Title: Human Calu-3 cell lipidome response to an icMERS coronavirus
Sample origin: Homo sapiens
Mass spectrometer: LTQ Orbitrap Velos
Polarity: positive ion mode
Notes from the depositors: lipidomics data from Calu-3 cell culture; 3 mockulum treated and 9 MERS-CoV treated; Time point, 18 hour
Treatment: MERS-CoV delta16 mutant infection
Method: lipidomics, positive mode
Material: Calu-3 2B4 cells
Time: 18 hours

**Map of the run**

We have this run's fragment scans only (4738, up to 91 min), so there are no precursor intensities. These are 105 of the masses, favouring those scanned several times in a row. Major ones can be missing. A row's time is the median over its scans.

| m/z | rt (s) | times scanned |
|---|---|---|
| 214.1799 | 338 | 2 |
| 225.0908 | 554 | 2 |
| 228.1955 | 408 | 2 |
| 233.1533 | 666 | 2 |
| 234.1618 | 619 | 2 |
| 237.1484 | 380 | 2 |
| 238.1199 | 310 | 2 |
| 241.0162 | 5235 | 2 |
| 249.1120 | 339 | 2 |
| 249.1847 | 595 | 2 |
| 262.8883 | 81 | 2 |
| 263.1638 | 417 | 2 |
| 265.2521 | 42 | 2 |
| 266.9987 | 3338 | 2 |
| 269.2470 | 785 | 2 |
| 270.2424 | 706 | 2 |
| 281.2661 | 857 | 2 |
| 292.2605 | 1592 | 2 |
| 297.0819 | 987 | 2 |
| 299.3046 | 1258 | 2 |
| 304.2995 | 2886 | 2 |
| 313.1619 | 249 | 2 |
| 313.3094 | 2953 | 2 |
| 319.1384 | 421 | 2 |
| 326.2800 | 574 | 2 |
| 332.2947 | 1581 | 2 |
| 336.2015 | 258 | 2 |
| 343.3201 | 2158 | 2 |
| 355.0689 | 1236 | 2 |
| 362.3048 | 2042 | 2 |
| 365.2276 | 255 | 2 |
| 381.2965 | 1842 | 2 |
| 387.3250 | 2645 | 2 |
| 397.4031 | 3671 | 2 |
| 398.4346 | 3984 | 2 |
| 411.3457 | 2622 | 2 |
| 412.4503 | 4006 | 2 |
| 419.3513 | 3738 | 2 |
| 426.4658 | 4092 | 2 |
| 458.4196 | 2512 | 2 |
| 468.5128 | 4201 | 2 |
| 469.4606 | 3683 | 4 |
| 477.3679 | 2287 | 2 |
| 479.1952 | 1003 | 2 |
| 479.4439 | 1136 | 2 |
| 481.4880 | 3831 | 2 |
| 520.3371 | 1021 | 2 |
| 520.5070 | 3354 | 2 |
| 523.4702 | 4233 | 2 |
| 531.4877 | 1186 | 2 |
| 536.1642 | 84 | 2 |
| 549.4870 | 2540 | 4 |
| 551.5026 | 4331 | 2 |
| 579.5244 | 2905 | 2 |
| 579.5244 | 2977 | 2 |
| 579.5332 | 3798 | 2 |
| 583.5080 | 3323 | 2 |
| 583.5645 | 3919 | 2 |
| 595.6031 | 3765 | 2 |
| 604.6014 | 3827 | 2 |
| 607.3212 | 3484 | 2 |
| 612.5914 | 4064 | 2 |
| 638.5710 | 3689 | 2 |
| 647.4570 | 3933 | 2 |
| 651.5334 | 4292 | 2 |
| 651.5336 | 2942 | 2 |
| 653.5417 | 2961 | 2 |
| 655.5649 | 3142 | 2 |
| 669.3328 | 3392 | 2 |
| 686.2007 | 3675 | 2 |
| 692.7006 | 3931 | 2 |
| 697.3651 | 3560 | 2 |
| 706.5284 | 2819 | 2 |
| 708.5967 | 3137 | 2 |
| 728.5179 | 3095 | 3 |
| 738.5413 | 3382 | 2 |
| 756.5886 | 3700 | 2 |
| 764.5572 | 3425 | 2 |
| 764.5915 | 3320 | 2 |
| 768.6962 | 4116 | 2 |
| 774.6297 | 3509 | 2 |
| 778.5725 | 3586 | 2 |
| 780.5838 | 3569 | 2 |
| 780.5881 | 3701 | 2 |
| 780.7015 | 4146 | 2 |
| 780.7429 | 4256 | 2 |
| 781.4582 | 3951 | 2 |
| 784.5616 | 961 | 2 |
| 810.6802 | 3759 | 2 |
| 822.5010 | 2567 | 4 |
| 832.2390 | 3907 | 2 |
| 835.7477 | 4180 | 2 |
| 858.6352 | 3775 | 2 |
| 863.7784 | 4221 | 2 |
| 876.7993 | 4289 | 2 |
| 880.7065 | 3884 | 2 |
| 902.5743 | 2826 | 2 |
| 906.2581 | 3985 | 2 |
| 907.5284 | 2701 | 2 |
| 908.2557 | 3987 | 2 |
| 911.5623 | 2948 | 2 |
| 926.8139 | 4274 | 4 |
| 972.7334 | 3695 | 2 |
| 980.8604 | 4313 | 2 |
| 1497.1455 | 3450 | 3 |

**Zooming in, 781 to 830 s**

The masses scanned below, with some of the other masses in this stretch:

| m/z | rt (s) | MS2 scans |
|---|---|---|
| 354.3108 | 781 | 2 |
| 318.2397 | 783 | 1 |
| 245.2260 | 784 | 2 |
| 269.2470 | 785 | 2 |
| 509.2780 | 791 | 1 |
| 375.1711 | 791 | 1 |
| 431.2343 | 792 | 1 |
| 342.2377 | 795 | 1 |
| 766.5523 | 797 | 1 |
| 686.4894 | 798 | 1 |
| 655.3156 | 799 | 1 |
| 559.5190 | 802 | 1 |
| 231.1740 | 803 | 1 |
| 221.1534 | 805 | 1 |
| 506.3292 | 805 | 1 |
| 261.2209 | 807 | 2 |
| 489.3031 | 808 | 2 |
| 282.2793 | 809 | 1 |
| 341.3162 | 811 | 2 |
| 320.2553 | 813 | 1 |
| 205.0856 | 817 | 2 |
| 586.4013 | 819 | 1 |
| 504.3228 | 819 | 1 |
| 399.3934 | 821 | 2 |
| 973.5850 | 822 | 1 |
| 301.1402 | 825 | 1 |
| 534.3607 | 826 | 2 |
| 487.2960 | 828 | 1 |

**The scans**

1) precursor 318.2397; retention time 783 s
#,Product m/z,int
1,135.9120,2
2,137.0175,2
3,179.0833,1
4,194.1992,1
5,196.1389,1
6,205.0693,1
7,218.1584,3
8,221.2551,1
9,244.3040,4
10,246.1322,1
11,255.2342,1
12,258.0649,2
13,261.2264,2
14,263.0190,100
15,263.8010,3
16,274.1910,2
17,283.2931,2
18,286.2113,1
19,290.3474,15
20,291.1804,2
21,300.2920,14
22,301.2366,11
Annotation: The ion is C18H33NNaO2+. Another ion of the same compound would help confirm this. Some main peaks are unassigned, so the spectrum may be mixed.

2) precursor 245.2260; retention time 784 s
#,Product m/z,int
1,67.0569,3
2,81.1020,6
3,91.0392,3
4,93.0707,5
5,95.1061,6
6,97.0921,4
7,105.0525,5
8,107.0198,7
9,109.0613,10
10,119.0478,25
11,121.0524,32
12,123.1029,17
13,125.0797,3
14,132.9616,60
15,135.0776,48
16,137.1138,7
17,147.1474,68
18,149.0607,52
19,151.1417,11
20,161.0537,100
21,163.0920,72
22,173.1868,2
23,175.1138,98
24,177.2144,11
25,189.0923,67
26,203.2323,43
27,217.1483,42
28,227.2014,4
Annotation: The ion is C18H29+. This scan alone may not settle the call. Some main peaks are unassigned, so the spectrum may be mixed.

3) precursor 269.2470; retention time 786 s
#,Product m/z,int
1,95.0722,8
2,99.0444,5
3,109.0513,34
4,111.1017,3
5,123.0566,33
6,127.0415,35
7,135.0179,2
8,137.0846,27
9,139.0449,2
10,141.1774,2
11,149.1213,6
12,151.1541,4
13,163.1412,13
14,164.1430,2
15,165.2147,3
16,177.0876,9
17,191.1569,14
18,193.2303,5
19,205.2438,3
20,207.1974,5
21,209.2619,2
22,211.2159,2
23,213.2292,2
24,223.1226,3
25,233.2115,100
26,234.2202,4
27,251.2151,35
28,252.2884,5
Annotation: The ion is C17H33O2+. This scan alone may not settle the call. Some main peaks are unassigned, so the spectrum may be mixed.

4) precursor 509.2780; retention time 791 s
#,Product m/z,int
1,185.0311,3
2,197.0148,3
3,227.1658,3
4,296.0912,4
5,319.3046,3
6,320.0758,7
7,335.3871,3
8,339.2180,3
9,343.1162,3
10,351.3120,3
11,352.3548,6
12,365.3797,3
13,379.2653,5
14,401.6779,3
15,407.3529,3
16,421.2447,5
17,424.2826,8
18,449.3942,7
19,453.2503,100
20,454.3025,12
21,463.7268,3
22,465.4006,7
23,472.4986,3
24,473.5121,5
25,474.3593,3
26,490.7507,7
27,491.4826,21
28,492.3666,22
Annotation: Ion formula probably C29H43NaO4P+. Another ion of the same compound would help confirm this.

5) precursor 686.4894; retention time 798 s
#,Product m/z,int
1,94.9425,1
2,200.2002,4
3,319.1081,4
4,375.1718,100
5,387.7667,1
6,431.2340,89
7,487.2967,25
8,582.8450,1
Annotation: Tentative formulas, best first: C41H69NO5P+, score 0.32. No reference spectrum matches.

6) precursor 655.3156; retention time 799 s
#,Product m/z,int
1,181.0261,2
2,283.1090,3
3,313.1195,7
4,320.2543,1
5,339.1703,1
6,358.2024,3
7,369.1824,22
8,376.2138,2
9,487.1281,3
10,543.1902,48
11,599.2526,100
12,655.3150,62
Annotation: Neutral losses: C4H8 to 599.2526. Tentative formulas, best first: C40H44N2NaO5+, score 0.17. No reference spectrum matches.

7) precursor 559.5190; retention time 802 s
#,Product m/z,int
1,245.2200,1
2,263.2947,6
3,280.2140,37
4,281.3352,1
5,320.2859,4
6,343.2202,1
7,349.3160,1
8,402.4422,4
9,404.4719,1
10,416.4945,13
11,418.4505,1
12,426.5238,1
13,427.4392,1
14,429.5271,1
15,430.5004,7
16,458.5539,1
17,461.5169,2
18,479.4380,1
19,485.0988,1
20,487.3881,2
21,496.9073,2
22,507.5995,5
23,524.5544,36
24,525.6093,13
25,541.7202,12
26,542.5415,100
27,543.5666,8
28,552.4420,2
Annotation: Ion formula probably C36H67N2O2+. This scan alone may not settle the call. Some main peaks are unassigned, so the spectrum may be mixed.

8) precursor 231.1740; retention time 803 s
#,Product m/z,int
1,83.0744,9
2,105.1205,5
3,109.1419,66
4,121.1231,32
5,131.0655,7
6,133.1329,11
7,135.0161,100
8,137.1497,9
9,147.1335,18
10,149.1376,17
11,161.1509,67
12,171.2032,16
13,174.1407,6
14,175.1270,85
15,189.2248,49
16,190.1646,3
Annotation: The ion is C16H23O+. This scan alone may not settle the call. Some main peaks are unassigned, so the spectrum may be mixed.

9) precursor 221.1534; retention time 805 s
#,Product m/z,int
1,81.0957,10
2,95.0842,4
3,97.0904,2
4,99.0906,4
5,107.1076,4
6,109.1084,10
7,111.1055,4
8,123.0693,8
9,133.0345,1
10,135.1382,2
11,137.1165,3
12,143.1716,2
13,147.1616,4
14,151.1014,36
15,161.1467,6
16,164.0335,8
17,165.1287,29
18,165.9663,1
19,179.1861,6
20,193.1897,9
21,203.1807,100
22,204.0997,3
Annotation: The ion is C14H21O2+. This scan alone may not settle the call. Some main peaks are unassigned, so the spectrum may be mixed.

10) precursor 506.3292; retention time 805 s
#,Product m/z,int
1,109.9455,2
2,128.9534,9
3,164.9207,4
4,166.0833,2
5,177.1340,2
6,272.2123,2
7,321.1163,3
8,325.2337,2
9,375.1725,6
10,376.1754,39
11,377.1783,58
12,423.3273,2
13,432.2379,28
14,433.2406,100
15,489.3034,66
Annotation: Neutral losses: NH3 to 489.3034. Tentative formulas, best first: C23H49NNaO9+, score 0.66. The first would be C23H49NO9 as [M+Na]+. Assuming C23H49NNaO9+: fragments: 489.3034 C23H46NaO9+, 433.2406 C19H38NaO9+, 377.1783 C15H30NaO9+. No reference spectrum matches.

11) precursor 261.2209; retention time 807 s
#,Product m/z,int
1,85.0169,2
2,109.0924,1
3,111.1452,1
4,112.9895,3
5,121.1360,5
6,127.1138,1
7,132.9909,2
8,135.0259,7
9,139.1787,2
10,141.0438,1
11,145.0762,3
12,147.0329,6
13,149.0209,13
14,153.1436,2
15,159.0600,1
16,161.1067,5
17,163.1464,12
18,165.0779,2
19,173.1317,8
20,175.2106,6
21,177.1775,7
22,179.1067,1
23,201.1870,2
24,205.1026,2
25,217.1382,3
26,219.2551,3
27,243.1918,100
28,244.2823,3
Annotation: The ion is C18H29O+. This scan alone may not settle the call. Some main peaks are unassigned, so the spectrum may be mixed.

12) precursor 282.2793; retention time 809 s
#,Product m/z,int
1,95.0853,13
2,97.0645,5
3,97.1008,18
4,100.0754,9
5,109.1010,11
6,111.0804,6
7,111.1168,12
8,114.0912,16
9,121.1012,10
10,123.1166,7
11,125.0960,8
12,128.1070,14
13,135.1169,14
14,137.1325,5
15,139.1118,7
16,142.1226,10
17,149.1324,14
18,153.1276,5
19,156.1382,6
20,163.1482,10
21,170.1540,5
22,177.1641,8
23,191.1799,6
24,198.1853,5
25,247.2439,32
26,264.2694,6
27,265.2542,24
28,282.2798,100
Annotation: The ion is C18H36NO+. Estimated probability 0.99.
Fragment ions: 95.0853 C7H11+; 97.0645 C6H9O+; 97.1008 C7H13+; 100.0754 C5H10NO+; 109.1010 C8H13+; 111.0804 C7H11O+; 111.1168 C8H15+; 114.0912 C6H12NO+; 121.1012 C9H13+; 123.1166 C9H15+; 125.0960 C8H13O+; 128.1070 C7H14NO+; 135.1169 C10H15+; 137.1325 C10H17+; 139.1118 C9H15O+; 142.1226 C8H16NO+; 149.1324 C11H17+; 153.1276 C10H17O+; 156.1382 C9H18NO+; 170.1540 C10H20NO+; 198.1853 C12H24NO+ (C6H12 lost); 264.2694 C18H34N+ (H2O lost); 282.2798 precursor

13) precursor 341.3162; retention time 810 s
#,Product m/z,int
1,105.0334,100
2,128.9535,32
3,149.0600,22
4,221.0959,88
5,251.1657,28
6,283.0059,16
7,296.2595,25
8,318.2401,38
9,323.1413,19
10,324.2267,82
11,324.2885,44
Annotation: Ion formula probably C20H41N2O2+. This scan alone may not settle the call.

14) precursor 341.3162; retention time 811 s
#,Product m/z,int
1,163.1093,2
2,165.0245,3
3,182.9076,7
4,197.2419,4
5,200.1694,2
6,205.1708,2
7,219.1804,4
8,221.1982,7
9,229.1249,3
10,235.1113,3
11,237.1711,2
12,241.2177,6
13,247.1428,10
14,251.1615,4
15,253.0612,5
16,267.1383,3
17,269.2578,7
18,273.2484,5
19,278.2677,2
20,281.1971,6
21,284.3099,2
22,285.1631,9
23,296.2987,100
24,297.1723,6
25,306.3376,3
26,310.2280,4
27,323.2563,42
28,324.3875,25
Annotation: Ion formula probably C20H41N2O2+. This scan alone may not settle the call. Some main peaks are unassigned, so the spectrum may be mixed.

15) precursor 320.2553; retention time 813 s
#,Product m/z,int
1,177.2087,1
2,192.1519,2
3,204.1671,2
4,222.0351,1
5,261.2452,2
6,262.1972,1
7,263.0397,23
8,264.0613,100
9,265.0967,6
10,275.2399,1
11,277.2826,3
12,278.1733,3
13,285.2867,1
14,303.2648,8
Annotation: The ion is C18H35NNaO2+. Another ion of the same compound would help confirm this. Some main peaks are unassigned, so the spectrum may be mixed.

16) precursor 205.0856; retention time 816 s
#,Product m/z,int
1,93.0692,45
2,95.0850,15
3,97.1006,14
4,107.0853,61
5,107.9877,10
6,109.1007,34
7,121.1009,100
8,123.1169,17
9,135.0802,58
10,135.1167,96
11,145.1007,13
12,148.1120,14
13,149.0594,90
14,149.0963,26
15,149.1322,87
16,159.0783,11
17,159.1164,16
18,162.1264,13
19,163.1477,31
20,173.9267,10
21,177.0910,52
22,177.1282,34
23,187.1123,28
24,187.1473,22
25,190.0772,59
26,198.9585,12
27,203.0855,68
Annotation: Ion formula probably C12H13O3+.

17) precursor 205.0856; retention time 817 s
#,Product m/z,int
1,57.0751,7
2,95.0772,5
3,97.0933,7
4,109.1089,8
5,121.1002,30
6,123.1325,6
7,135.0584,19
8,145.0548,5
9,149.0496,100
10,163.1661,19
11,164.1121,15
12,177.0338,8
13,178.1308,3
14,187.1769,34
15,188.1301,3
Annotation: The ion is C12H13O3+. This scan alone may not settle the call. Some main peaks are unassigned, so the spectrum may be mixed.

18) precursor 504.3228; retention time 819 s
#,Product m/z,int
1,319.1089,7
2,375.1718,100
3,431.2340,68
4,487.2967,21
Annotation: Ion formula probably C29H47NO4P+. Estimated probability 0.59.
Fragment ions: 319.1089 C17H20O4P+; 375.1718 C21H28O4P+; 431.2340 C25H36O4P+ (C4H11N lost); 487.2967 C29H44O4P+ (NH3 lost)
Structure candidates for C29H43O4P [M+NH4]+, most likely first: CC(C)(C)c1cc2c(c(C(C)(C)C)c1)OP(=O)(O)Oc1c(cc(C(C)(C)C)cc1C(C)(C)C)C2 (47%); something else (53%)

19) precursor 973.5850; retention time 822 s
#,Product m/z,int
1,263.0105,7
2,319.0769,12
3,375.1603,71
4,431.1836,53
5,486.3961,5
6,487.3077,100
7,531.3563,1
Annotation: Ion formula probably C58H87O8P2+. This scan alone may not settle the call. Estimated probability 0.79.
Fragment ions: 263.0105 C12H8O5P+; 375.1603 C24H23O4+; 487.3077 C26H49O4P2+

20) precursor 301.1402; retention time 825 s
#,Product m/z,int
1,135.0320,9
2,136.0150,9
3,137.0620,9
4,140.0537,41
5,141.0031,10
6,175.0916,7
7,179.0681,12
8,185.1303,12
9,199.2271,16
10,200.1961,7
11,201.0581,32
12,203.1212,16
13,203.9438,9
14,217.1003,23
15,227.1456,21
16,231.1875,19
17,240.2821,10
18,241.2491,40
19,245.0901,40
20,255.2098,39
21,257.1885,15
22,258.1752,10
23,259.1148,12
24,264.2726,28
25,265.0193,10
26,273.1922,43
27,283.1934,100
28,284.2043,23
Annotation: Ion formula probably C16H22NaO4+. This scan alone may not settle the call. Some main peaks are unassigned, so the spectrum may be mixed.

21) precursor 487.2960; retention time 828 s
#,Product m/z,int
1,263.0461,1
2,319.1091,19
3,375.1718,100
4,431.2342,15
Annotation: Tentatively CC(C)(C)c1cc2c(c(C(C)(C)C)c1)OP(=O)(O)Oc1c(cc(C(C)(C)C)cc1C(C)(C)C)C2 (C29H43O4P, [M+H]+). Estimated probability 0.54. Class: Organic phosphoric acids and derivatives.
Fragment ions: 319.1091 C17H20O4P+; 375.1718 C21H28O4P+; 431.2342 C25H36O4P+ (C4H8 lost)
Structure candidates for C29H43O4P [M+H]+, most likely first: CC(C)(C)c1cc2c(c(C(C)(C)C)c1)OP(=O)(O)Oc1c(cc(C(C)(C)C)cc1C(C)(C)C)C2 (54%); CC(C)(C)c1ccc2c(C(C)(C)C)c1Cc1c(C(C)(C)C)ccc(c1C(C)(C)C)OP(=O)(O)O2 (4%); COP1(=O)Oc2c(cc(C(C)(C)C)cc2C(C)(C)C)-c2cc(C(C)(C)C)cc(C(C)(C)C)c2O1 (4%); CC(C)(C)c1cc2c(c(C(C)(C)C)c1)Cc1c(cc(C(C)(C)C)cc1C(C)(C)C)OP(=O)(O)O2 (4%); something else (34%)

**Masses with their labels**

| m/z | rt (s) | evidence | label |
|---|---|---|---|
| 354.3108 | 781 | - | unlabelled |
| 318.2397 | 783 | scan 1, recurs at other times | probably C18H33NNaO2+ (the spectrum may be mixed) (perhaps background, or a peak's tail) |
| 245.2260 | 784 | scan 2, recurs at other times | probably C18H29+ (the spectrum may be mixed) (perhaps background, or a peak's tail) |
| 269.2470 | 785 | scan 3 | probably C17H33O2+ (the spectrum may be mixed) |
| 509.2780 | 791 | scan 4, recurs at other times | tentatively C29H43NaO4P+ (perhaps background, or a peak's tail) |
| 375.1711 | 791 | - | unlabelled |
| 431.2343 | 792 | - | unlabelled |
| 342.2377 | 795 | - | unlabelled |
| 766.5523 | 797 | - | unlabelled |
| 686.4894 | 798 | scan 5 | unlabelled |
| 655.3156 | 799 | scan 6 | unlabelled |
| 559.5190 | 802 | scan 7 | tentatively C36H67N2O2+ (the spectrum may be mixed) |
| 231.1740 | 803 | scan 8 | probably C16H23O+ (the spectrum may be mixed) |
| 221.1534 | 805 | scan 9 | probably C14H21O2+ (the spectrum may be mixed) |
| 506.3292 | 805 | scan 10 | unlabelled |
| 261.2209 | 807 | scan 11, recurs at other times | probably C18H29O+ (the spectrum may be mixed) (perhaps background, or a peak's tail) |
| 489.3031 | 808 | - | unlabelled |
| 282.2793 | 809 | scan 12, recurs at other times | C18H36NO+ (perhaps background, or a peak's tail) |
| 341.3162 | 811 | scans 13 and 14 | tentatively C20H41N2O2+ |
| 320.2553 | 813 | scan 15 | probably C18H35NNaO2+ (the spectrum may be mixed) |
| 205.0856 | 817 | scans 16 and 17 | tentatively C12H13O3+ |
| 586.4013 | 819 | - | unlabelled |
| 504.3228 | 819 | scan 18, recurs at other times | tentatively C29H47NO4P+ (perhaps background, or a peak's tail) |
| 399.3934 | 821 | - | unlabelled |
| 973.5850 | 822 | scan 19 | tentatively C58H87O8P2+ |
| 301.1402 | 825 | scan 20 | tentatively C16H22NaO4+ (the spectrum may be mixed) |
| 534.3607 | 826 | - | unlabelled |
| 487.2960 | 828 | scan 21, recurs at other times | tentatively CC(C)(C)c1cc2c(c(C(C)(C)C)c1)OP(=O)(O)Oc1c(cc(C(C)(C)C)cc1C(C)(C)C)C2, C29H43O4P [M+H]+, usually a lab contaminant (perhaps background, or a peak's tail) |